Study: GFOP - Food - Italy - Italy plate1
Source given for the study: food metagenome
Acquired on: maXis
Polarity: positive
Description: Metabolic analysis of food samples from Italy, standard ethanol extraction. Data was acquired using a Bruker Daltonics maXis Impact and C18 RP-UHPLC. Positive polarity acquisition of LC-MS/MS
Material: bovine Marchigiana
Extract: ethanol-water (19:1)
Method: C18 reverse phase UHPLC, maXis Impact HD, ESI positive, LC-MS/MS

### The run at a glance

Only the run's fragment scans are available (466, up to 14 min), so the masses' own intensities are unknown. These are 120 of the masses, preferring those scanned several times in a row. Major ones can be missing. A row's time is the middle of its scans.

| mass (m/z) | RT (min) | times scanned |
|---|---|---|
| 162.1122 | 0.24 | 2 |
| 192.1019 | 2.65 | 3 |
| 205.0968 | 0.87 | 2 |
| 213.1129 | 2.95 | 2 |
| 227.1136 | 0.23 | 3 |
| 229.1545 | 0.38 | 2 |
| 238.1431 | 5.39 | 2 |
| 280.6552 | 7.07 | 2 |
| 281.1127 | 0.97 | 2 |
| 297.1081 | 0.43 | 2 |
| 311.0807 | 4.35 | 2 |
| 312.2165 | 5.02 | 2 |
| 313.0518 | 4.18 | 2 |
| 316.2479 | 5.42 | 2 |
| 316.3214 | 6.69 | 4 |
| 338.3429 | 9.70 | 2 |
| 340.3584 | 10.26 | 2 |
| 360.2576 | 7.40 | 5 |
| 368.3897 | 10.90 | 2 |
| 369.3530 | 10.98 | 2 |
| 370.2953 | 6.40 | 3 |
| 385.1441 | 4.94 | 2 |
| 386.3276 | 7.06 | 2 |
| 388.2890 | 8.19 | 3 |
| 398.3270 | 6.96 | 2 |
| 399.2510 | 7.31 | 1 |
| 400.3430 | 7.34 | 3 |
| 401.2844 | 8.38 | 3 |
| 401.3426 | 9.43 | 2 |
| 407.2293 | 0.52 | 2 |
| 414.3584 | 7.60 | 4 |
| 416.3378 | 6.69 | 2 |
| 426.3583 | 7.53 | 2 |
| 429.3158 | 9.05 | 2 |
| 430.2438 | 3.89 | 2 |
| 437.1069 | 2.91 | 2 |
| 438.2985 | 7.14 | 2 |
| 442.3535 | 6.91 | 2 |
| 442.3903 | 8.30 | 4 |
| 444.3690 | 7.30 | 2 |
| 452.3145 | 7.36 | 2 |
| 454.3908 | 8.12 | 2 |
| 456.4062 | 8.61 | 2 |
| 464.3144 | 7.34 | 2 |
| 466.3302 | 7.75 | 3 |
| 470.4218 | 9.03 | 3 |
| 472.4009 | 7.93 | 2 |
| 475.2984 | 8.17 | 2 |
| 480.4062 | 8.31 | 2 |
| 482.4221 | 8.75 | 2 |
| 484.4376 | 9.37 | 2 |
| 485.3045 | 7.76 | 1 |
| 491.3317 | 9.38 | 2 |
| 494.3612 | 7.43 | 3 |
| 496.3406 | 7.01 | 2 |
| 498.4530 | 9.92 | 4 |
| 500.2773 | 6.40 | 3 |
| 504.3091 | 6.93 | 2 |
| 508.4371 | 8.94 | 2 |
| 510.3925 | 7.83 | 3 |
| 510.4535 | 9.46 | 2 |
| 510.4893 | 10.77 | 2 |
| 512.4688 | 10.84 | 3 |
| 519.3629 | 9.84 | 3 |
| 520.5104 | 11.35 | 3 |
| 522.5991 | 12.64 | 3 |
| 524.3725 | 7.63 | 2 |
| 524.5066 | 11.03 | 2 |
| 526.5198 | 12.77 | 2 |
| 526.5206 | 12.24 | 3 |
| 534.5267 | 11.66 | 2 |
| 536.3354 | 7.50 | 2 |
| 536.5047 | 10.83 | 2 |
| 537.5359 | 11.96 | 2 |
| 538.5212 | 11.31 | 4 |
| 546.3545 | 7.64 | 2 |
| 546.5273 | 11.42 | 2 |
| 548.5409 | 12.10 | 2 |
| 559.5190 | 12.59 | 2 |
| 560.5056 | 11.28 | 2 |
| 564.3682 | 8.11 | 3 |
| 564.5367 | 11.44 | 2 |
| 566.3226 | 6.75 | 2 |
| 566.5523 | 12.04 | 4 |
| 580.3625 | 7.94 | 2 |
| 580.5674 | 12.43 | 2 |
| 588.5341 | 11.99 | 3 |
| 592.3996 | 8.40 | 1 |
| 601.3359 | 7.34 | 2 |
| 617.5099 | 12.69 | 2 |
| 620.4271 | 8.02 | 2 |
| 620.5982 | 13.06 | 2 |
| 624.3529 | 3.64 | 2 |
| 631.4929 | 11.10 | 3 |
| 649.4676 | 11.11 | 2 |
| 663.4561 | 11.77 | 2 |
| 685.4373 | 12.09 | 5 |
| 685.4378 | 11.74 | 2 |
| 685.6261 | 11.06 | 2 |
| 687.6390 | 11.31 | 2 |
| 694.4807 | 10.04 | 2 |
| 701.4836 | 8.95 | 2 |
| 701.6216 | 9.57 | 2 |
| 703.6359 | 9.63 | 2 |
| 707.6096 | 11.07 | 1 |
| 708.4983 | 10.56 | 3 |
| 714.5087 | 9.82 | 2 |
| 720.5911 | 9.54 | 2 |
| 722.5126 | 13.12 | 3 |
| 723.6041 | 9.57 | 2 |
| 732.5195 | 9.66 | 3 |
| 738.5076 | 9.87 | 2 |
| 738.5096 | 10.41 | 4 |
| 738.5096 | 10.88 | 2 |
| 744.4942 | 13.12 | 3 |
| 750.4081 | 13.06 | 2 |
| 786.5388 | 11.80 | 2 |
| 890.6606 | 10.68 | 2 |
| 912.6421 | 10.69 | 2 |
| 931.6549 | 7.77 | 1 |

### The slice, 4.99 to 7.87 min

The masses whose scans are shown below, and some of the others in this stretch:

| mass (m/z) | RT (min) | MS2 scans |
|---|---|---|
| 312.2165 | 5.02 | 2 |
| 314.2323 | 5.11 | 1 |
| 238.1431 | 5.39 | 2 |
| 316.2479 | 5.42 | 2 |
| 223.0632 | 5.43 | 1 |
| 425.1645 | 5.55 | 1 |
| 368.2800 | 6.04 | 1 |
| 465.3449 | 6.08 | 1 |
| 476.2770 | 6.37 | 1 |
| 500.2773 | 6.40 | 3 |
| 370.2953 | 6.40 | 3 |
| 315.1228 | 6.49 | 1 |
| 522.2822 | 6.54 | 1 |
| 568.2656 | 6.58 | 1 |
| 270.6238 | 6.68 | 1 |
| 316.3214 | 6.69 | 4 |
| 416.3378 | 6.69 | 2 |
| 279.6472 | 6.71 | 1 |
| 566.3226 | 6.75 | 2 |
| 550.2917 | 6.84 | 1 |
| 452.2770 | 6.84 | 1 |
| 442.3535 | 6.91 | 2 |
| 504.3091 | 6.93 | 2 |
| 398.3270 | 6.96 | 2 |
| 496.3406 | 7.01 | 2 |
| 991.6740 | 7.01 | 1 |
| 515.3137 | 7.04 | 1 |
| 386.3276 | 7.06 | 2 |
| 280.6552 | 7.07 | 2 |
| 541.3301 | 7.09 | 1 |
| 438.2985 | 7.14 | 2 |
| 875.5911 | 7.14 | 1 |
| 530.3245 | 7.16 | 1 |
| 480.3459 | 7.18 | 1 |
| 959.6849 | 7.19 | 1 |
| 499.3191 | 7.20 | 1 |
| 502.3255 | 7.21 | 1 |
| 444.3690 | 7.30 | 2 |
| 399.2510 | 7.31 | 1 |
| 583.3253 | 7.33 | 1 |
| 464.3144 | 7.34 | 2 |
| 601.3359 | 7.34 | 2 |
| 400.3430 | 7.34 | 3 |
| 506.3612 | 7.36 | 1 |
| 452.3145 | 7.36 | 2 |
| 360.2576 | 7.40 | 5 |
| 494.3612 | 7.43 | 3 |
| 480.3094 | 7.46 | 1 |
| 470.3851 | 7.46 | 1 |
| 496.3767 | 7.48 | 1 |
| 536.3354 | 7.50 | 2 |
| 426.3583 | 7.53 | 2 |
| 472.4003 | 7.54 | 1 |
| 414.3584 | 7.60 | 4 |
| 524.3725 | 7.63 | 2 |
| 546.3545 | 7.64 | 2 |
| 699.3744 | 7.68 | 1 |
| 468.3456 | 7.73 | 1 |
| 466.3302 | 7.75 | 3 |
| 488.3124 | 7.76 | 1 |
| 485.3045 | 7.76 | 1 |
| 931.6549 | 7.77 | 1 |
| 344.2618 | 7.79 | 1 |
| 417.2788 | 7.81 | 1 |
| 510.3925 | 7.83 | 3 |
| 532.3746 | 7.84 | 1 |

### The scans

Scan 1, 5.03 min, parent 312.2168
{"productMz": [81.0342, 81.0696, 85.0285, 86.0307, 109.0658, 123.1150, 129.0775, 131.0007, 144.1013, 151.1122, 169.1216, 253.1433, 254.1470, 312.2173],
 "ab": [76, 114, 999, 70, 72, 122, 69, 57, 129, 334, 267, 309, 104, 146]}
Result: CAR 10:2, C17H29NO4, [M+H]+; acylcarnitine by its class-specific fragments.
Peaks: m/z 312.2173 precursor; m/z 253.1433 C14H21O4+ loss of C3H9N; m/z 169.1216 C10H17O2+; m/z 151.1122 C10H15O+; m/z 144.1013 C7H14NO2+; m/z 109.0658 C7H9O+; m/z 85.0285 C4H5O2+; m/z 81.0696 C6H9+; m/z 81.0342 C5H5O+

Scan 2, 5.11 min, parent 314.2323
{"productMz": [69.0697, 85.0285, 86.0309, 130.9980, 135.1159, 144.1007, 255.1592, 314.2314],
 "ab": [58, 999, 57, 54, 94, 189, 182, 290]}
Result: [M+H]+ of CAR 10:1, C17H31NO4 (rule-based lipid annotation).
Peaks: m/z 314.2314 precursor; m/z 255.1592 C14H23O4+ loss of C3H9N; m/z 135.1159 C10H15+; m/z 85.0285 C4H5O2+; m/z 69.0697 C5H9+

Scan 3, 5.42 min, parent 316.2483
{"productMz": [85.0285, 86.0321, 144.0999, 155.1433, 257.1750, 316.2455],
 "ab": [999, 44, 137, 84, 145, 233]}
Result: [M+H]+ of CAR 10:0, C17H33NO4; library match, given at the level the spectrum supports. Compound class: acylcarnitine.
Peaks: m/z 316.2455 precursor; m/z 257.1750 C14H25O4+ loss of C3H9N; m/z 155.1433 C10H19O+; m/z 85.0285 C4H5O2+

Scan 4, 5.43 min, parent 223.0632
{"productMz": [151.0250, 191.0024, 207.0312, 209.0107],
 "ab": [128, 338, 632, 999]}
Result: Likely metal adduct ion.

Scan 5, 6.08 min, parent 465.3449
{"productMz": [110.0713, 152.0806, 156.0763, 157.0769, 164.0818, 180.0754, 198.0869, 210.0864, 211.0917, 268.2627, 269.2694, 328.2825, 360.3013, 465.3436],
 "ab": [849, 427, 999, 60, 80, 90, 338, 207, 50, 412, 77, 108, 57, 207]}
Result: [M+H]+ of C25H44N4O4; a weak lead is CCCCCCCCCCCCCCCC(=O)NCCC(=O)NC(Cc1cnc[nH]1)C(=O)O or something close to it.
Peaks: m/z 465.3436 precursor; m/z 360.3013 C22H38N3O+; m/z 269.2694 C15H33N4+; m/z 268.2627 C17H34NO+; m/z 210.0864 C9H12N3O3+; m/z 198.0869 C8H12N3O3+; m/z 164.0818 C8H10N3O+; m/z 156.0763 C6H10N3O2+; m/z 110.0713 C5H8N3+

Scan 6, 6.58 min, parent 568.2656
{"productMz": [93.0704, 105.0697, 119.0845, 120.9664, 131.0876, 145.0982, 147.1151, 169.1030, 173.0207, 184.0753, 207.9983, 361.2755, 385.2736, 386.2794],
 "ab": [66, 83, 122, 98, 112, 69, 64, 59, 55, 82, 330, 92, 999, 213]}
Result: Probably LPS 20:4, C26H44NO9P, as [M+Na]+. Another ion of the same compound would help confirm this.
Peaks: m/z 361.2755 C23H37O3+; m/z 207.9983 C3H8NNaO6P+; m/z 119.0845 C9H11+; m/z 105.0697 C8H9+; m/z 93.0704 C7H9+

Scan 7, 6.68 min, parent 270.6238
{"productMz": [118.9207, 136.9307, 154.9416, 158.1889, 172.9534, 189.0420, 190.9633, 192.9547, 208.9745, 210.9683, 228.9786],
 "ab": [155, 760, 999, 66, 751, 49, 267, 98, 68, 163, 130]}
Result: Likely inorganic or metal-containing ion.

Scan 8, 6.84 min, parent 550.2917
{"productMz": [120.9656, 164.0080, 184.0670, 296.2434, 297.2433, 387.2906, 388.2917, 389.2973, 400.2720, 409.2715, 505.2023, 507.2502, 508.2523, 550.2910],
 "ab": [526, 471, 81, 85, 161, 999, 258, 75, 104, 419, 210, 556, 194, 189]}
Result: Probably LPE 22:5, C27H46NO7P, as [M+Na]+.
Peaks: m/z 550.2910 precursor; m/z 507.2502 C25H41NaO7P+ loss of C2H5N; m/z 387.2906 C25H39O3+; m/z 297.2433 C18H33O3+; m/z 164.0080 C2H8NNaO4P+

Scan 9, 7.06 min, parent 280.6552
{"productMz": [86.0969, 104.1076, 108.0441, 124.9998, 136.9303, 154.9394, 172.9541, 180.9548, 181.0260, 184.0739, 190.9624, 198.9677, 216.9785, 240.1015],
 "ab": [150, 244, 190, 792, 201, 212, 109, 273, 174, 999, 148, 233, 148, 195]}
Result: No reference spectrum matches. Formula: undetermined.

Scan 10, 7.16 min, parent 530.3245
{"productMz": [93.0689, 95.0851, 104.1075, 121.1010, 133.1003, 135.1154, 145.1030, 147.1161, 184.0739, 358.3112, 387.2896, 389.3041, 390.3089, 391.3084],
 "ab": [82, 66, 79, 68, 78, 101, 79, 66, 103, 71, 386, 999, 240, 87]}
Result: The ion is C27H49NO7P+. Class: Glycerophospholipids.
Peaks: m/z 389.3041 C25H41O3+; m/z 387.2896 C25H39O3+; m/z 358.3112 C24H40NO+; m/z 147.1161 C11H15+; m/z 133.1003 C10H13+; m/z 121.1010 C9H13+; m/z 104.1075 C5H14NO+; m/z 95.0851 C7H11+; m/z 93.0689 C7H9+

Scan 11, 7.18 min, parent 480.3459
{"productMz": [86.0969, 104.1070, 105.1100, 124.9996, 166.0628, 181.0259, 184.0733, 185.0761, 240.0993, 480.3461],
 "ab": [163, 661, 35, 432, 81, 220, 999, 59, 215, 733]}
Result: The ion is C24H51NO6P+. Class: Glycerophospholipids.
Peaks: m/z 480.3461 precursor; m/z 240.0993 C8H19NO5P+; m/z 181.0259 C5H10O5P+; m/z 166.0628 C5H13NO3P+; m/z 124.9996 C2H6O4P+; m/z 104.1070 C5H14NO+; m/z 86.0969 C5H12N+

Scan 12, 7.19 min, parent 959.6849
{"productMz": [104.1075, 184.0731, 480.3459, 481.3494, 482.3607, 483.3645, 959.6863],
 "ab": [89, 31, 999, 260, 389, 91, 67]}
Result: Ion formula probably C48H101N2O12P2+.
Peaks: m/z 959.6863 precursor; m/z 104.1075 C5H14NO+

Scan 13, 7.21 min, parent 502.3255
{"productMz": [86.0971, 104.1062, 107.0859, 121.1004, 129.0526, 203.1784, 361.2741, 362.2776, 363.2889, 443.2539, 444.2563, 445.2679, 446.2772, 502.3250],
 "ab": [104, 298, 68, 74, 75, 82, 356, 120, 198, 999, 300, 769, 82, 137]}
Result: A weak lead: LPC O-16:1, C24H50NO6P, [M+Na]+.
Peaks: m/z 502.3250 precursor; m/z 445.2679 C21H43NaO6P+ loss of C3H7N; m/z 443.2539 C21H41NaO6P+ loss of C3H9N; m/z 129.0526 C4H10NaO3+; m/z 121.1004 C9H13+; m/z 107.0859 C8H11+; m/z 104.1062 C5H14NO+; m/z 86.0971 C5H12N+

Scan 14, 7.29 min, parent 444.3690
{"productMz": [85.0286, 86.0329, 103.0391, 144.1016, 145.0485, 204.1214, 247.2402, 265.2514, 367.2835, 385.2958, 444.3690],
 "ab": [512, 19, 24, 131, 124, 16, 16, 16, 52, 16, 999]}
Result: acylcarnitine; CAR 18:0;O; C25H49NO5; [M+H]+.
Peaks: m/z 444.3690 precursor; m/z 367.2835 C22H39O4+; m/z 145.0485 C6H9O4+; m/z 144.1016 C7H14NO2+; m/z 103.0391 C4H7O3+; m/z 85.0286 C4H5O2+

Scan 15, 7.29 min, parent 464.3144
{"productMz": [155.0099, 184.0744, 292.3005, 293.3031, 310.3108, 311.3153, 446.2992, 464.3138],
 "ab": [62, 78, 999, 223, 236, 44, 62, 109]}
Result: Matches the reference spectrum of LPE O-18:2: C23H46NO6P, ion [M+H]+. Class: ether lysophosphatidylethanolamine.
Peaks: m/z 464.3138 precursor; m/z 310.3108 C20H40NO+; m/z 292.3005 C20H38N+; m/z 155.0099 C3H8O5P+

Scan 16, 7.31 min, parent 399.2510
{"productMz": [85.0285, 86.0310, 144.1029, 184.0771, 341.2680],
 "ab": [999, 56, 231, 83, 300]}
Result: Ion formula probably C23H36NaO4+. The call may need more than this one scan.
Peaks: m/z 85.0285 C4H5O2+

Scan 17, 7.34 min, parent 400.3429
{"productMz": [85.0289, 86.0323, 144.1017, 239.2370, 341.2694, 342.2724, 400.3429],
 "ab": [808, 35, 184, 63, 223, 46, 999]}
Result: The ion is C23H46NO4+. Class: Fatty Acyls.
Peaks: m/z 400.3429 precursor; m/z 341.2694 C20H37O4+ loss of C3H9N; m/z 239.2370 C16H31O+; m/z 144.1017 C7H14NO2+; m/z 85.0289 C4H5O2+

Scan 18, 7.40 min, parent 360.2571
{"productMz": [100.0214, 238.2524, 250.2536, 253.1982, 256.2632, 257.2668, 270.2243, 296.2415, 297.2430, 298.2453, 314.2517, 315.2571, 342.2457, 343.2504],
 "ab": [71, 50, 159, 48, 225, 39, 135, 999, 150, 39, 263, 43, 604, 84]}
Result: Likely formula C19H37NO3S ([M+H]+, ion C19H38NO3S+). Class: Carboxylic acids and derivatives.
Peaks: m/z 342.2457 C19H36NO2S+ loss of H2O; m/z 314.2517 C18H36NOS+ loss of CH2O2; m/z 296.2415 C18H34NS+ loss of CH2O2 + H2O; m/z 270.2243 C16H32NS+ loss of C3H6O3; m/z 256.2632 C16H34NO+; m/z 253.1982 C16H29S+; m/z 250.2536 C17H32N+; m/z 238.2524 C16H32N+; m/z 100.0214 C4H6NS+
Candidates for C19H37NO3S [M+H]+, with the chance of each: CCCCCCCCCCCCCCC(O)C1NC(C(=O)O)CS1 (in silico), p=0.16; none of these, p=0.84

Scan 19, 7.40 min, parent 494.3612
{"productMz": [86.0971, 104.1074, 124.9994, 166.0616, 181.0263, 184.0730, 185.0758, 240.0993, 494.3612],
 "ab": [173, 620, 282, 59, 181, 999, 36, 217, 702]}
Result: Likely formula C25H52NO6P ([M+H]+, ion C25H53NO6P+). Class: Glycerophospholipids.
Peaks: m/z 494.3612 precursor; m/z 240.0993 C8H19NO5P+; m/z 181.0263 C5H10O5P+; m/z 124.9994 C2H6O4P+; m/z 104.1074 C5H14NO+; m/z 86.0971 C5H12N+

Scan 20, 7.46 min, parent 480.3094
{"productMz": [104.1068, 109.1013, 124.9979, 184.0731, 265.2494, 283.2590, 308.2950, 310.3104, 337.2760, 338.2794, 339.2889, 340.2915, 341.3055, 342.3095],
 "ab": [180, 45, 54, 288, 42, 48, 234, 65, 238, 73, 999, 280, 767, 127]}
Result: The ion is C23H47NO7P+. Class: Glycerophospholipids.
Peaks: m/z 341.3055 C21H41O3+; m/z 339.2889 C21H39O3+; m/z 337.2760 C21H37O3+; m/z 310.3104 C20H40NO+; m/z 308.2950 C20H38NO+; m/z 109.1013 C8H13+; m/z 104.1068 C5H14NO+

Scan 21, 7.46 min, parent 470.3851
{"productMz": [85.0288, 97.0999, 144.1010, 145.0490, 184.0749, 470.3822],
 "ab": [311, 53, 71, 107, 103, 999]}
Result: acylcarnitine; CAR 20:1;O; C27H51NO5; [M+H]+.
Peaks: m/z 470.3822 precursor; m/z 145.0490 C6H9O4+; m/z 144.1010 C7H14NO2+; m/z 85.0288 C4H5O2+

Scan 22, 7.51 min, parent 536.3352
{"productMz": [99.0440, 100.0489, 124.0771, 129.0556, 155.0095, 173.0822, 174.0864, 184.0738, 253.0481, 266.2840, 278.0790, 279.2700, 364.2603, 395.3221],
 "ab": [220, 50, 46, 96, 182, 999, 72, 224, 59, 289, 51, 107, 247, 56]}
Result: Ion formula probably C26H51NO8P+.
Peaks: m/z 364.2603 C18H39NO4P+; m/z 279.2700 C19H35O+; m/z 278.0790 C10H17NO6P+; m/z 266.2840 C18H36N+; m/z 173.0822 C8H13O4+; m/z 155.0095 C3H8O5P+; m/z 129.0556 C6H9O3+; m/z 99.0440 C5H7O2+

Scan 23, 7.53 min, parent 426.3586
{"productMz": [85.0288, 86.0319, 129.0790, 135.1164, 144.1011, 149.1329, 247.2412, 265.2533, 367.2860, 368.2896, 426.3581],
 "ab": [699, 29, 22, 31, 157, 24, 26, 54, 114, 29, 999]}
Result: CAR 18:1, C25H47NO4, [M+H]+; acylcarnitine by its class-specific fragments. Double-bond position and branching are not determined.
Peaks: m/z 426.3581 precursor; m/z 367.2860 C22H39O4+ loss of C3H9N; m/z 265.2533 C18H33O+; m/z 144.1011 C7H14NO2+; m/z 135.1164 C10H15+; m/z 85.0288 C4H5O2+

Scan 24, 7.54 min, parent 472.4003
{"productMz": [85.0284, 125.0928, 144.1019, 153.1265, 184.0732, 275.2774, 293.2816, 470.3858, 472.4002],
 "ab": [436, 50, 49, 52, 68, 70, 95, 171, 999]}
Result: Level 3: CAR 20:0;O | C27H53NO5 | [M+H]+.
Peaks: m/z 472.4002 precursor; m/z 153.1265 C10H17O+; m/z 144.1019 C7H14NO2+; m/z 85.0284 C4H5O2+

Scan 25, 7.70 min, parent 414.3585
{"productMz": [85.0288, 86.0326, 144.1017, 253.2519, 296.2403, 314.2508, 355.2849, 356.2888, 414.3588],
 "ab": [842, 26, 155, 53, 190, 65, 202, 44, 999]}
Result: CAR 17:0, C24H47NO4, [M+H]+; acylcarnitine by its class-specific fragments.
Peaks: m/z 414.3588 precursor; m/z 355.2849 C21H39O4+ loss of C3H9N; m/z 253.2519 C17H33O+; m/z 144.1017 C7H14NO2+; m/z 85.0288 C4H5O2+

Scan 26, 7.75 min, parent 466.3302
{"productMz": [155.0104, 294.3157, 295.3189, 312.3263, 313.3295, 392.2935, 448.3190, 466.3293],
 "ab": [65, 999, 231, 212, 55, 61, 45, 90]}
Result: The ion is C23H49NO6P+. Class: Glycerophospholipids.
Peaks: m/z 466.3293 precursor; m/z 448.3190 C23H47NO5P+ loss of H2O; m/z 392.2935 C20H43NO4P+ loss of C3H6O2; m/z 312.3263 C20H42NO+; m/z 294.3157 C20H40N+; m/z 155.0104 C3H8O5P+

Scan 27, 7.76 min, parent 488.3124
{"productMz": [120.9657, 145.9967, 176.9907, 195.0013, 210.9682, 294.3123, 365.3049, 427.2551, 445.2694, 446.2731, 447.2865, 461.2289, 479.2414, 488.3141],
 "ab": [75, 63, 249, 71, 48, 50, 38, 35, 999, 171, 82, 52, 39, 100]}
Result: Lipid LPE O-18:1 (C23H48NO6P, [M+Na]+); chains and positions are not fixed. Another ion of the same compound would help confirm this.
Peaks: m/z 488.3141 precursor; m/z 445.2694 C21H43NaO6P+ loss of C2H5N; m/z 145.9967 C2H6NNaO3P+

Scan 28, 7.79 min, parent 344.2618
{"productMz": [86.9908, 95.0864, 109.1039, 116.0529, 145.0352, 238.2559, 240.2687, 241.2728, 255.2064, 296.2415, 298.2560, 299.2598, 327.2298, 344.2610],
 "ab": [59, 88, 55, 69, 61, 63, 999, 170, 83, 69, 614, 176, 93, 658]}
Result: Likely formula C19H37NO2S ([M+H]+, ion C19H38NO2S+). Class: Carboxylic acids and derivatives.
Peaks: m/z 344.2610 precursor; m/z 298.2560 C18H36NS+ loss of CH2O2; m/z 296.2415 C18H34NS+ loss of CH4O2; m/z 240.2687 C16H34N+; m/z 116.0529 C5H10NS+; m/z 95.0864 C7H11+; m/z 86.9908 C3H3OS+
Candidates for C19H37NO2S [M+H]+, with the chance of each: CCCCCCCCCCCCCCCC1NC(C(=O)O)CS1 (in silico), p=0.21; none of these, p=0.79

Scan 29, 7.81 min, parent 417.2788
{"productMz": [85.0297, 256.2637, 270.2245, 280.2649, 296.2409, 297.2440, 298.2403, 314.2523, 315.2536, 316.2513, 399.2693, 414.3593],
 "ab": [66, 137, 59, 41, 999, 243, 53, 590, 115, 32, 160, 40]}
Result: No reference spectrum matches. Candidate ion formulas, none certain: C21H41N2O4S+, score 0.59. The first would be C21H40N2O4S as [M+H]+. Assuming C21H41N2O4S+: assigned product ions: 399.2693 C21H39N2O3S+, 314.2523 C18H36NOS+, 296.2409 C18H34NS+, 280.2649 C18H34NO+, 270.2245 C16H32NS+, 256.2637 C16H34NO+. Precursor loses H2O to 399.2693.

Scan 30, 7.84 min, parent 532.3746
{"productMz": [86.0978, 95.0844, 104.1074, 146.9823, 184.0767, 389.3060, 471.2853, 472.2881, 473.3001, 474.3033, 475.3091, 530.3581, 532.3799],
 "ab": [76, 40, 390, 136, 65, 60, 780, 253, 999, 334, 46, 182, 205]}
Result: C26H56NO6P, [M+Na]+: LPC O-18:0 or an isomer (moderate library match). (ether lysophosphatidylcholine).
Peaks: m/z 532.3799 precursor; m/z 473.3001 C23H47NaO6P+ loss of C3H9N; m/z 146.9823 C2H5NaO4P+; m/z 104.1074 C5H14NO+

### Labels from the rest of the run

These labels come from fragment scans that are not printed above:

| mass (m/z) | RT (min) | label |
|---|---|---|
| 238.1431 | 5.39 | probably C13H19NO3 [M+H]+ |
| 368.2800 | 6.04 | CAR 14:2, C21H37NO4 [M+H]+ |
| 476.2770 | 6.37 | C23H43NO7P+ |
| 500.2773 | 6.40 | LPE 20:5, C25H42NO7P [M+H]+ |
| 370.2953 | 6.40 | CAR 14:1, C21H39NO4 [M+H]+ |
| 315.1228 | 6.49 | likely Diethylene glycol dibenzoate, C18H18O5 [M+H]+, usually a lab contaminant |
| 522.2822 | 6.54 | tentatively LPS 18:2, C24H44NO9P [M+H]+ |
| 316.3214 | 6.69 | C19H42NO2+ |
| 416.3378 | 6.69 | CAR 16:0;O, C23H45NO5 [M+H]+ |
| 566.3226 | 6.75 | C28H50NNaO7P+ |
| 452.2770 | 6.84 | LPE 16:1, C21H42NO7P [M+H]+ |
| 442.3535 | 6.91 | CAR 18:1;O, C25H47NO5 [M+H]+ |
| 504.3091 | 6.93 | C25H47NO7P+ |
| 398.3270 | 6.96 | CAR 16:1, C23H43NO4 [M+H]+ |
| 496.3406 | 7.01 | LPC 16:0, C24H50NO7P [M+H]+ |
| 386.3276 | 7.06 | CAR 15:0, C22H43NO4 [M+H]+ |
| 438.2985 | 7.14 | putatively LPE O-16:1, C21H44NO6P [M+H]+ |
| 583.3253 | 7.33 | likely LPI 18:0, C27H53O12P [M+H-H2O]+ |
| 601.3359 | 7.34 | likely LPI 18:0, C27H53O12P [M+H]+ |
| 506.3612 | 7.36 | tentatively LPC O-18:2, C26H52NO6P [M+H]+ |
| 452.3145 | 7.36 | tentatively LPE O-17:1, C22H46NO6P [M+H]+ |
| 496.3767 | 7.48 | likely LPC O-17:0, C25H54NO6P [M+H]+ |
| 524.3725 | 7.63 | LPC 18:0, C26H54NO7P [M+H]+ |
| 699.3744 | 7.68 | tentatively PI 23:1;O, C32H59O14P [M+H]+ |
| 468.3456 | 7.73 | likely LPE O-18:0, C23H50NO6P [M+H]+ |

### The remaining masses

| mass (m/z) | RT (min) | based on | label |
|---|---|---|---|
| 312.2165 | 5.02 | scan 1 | CAR 10:2, C17H29NO4 [M+H]+ |
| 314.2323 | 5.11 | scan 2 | CAR 10:1, C17H31NO4 [M+H]+ |
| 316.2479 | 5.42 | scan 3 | putatively CAR 10:0, C17H33NO4 [M+H]+ |
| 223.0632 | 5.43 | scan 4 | probably a metal adduct ion |
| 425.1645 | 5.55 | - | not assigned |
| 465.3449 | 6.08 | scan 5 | tentatively CCCCCCCCCCCCCCCC(=O)NCCC(=O)NC(Cc1cnc[nH]1)C(=O)O or an isomer, C25H44N4O4 [M+H]+ |
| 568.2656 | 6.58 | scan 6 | likely LPS 20:4, C26H44NO9P [M+Na]+ |
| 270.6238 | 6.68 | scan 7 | probably an inorganic or metal-containing ion |
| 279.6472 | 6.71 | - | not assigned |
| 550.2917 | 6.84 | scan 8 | likely LPE 22:5, C27H46NO7P [M+Na]+ |
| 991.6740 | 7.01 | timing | probably [2M+H]+ of the molecule that gives 496.3406 (LPC 16:0) |
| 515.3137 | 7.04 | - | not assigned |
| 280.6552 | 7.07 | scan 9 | not assigned |
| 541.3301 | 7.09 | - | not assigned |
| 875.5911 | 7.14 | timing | probably [2M+H]+ of the molecule that gives 438.2985 (putatively LPE O-16:1) |
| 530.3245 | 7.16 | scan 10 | C27H49NO7P+ |
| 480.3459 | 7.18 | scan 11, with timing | probably [M+H]+ of the molecule that gives 502.3255 (tentatively LPC O-16:1) |
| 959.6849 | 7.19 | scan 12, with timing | probably [2M+H]+ of the molecule that gives 502.3255 (tentatively LPC O-16:1) |
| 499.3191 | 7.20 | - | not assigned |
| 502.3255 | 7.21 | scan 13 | tentatively LPC O-16:1, C24H50NO6P [M+Na]+ |
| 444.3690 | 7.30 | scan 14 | CAR 18:0;O, C25H49NO5 [M+H]+ |
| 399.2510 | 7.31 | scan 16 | tentatively C23H36NaO4+ |
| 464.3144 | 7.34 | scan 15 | putatively LPE O-18:2, C23H46NO6P [M+H]+ |
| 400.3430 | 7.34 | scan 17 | C23H46NO4+ |
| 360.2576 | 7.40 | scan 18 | probably C19H37NO3S [M+H]+ |
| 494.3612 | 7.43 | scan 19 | probably C25H52NO6P [M+H]+ |
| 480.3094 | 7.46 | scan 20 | C23H47NO7P+ |
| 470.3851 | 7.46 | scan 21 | CAR 20:1;O, C27H51NO5 [M+H]+ |
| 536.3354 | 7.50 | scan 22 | tentatively C26H51NO8P+ |
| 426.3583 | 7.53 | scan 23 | CAR 18:1, C25H47NO4 [M+H]+ |
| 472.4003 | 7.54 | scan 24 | CAR 20:0;O, C27H53NO5 [M+H]+ |
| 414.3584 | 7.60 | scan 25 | CAR 17:0, C24H47NO4 [M+H]+ |
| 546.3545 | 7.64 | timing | probably [M+Na]+ of the molecule that gives 524.3725 (LPC 18:0) |
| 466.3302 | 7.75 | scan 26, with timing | probably [M+H]+ of the molecule that gives 488.3124 (likely LPE O-18:1) |
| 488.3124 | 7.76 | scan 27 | likely LPE O-18:1, C23H48NO6P [M+Na]+ |
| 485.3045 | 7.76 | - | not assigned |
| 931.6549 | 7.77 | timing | probably [2M+H]+ of the molecule that gives 488.3124 (likely LPE O-18:1) |
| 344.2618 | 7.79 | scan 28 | probably C19H37NO2S [M+H]+ |
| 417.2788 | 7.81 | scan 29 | not assigned |
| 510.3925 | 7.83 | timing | probably [M+H]+ of the molecule that gives 532.3746 (tentatively LPC O-18:0 or an isomer) |
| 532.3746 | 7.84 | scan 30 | tentatively LPC O-18:0 or an isomer, C26H56NO6P [M+Na]+ |

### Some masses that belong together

- At 7.01 min, 2 masses probably come from one molecule, LPC 16:0 (C24H50NO7P): 496.3406 [M+H]+ and 991.6740 [2M+H]+.
- At 7.14 min, 2 masses probably come from one molecule, putatively LPE O-16:1 (C21H44NO6P): 438.2985 [M+H]+ and 875.5911 [2M+H]+.
- At 7.21 min, 3 masses probably come from one molecule, tentatively LPC O-16:1 (C24H50NO6P): 502.3255 [M+Na]+, 480.3459 [M+H]+ and 959.6849 [2M+H]+.
- At 7.63 min, 2 masses probably come from one molecule, LPC 18:0 (C26H54NO7P): 524.3725 [M+H]+ and 546.3545 [M+Na]+.
- At 7.76 min, 3 masses probably come from one molecule, likely LPE O-18:1 (C23H48NO6P): 488.3124 [M+Na]+, 466.3302 [M+H]+ and 931.6549 [2M+H]+.
- At 7.84 min, 2 masses probably come from one molecule, tentatively LPC O-18:0 or an isomer (C26H56NO6P): 532.3746 [M+Na]+ and 510.3925 [M+H]+.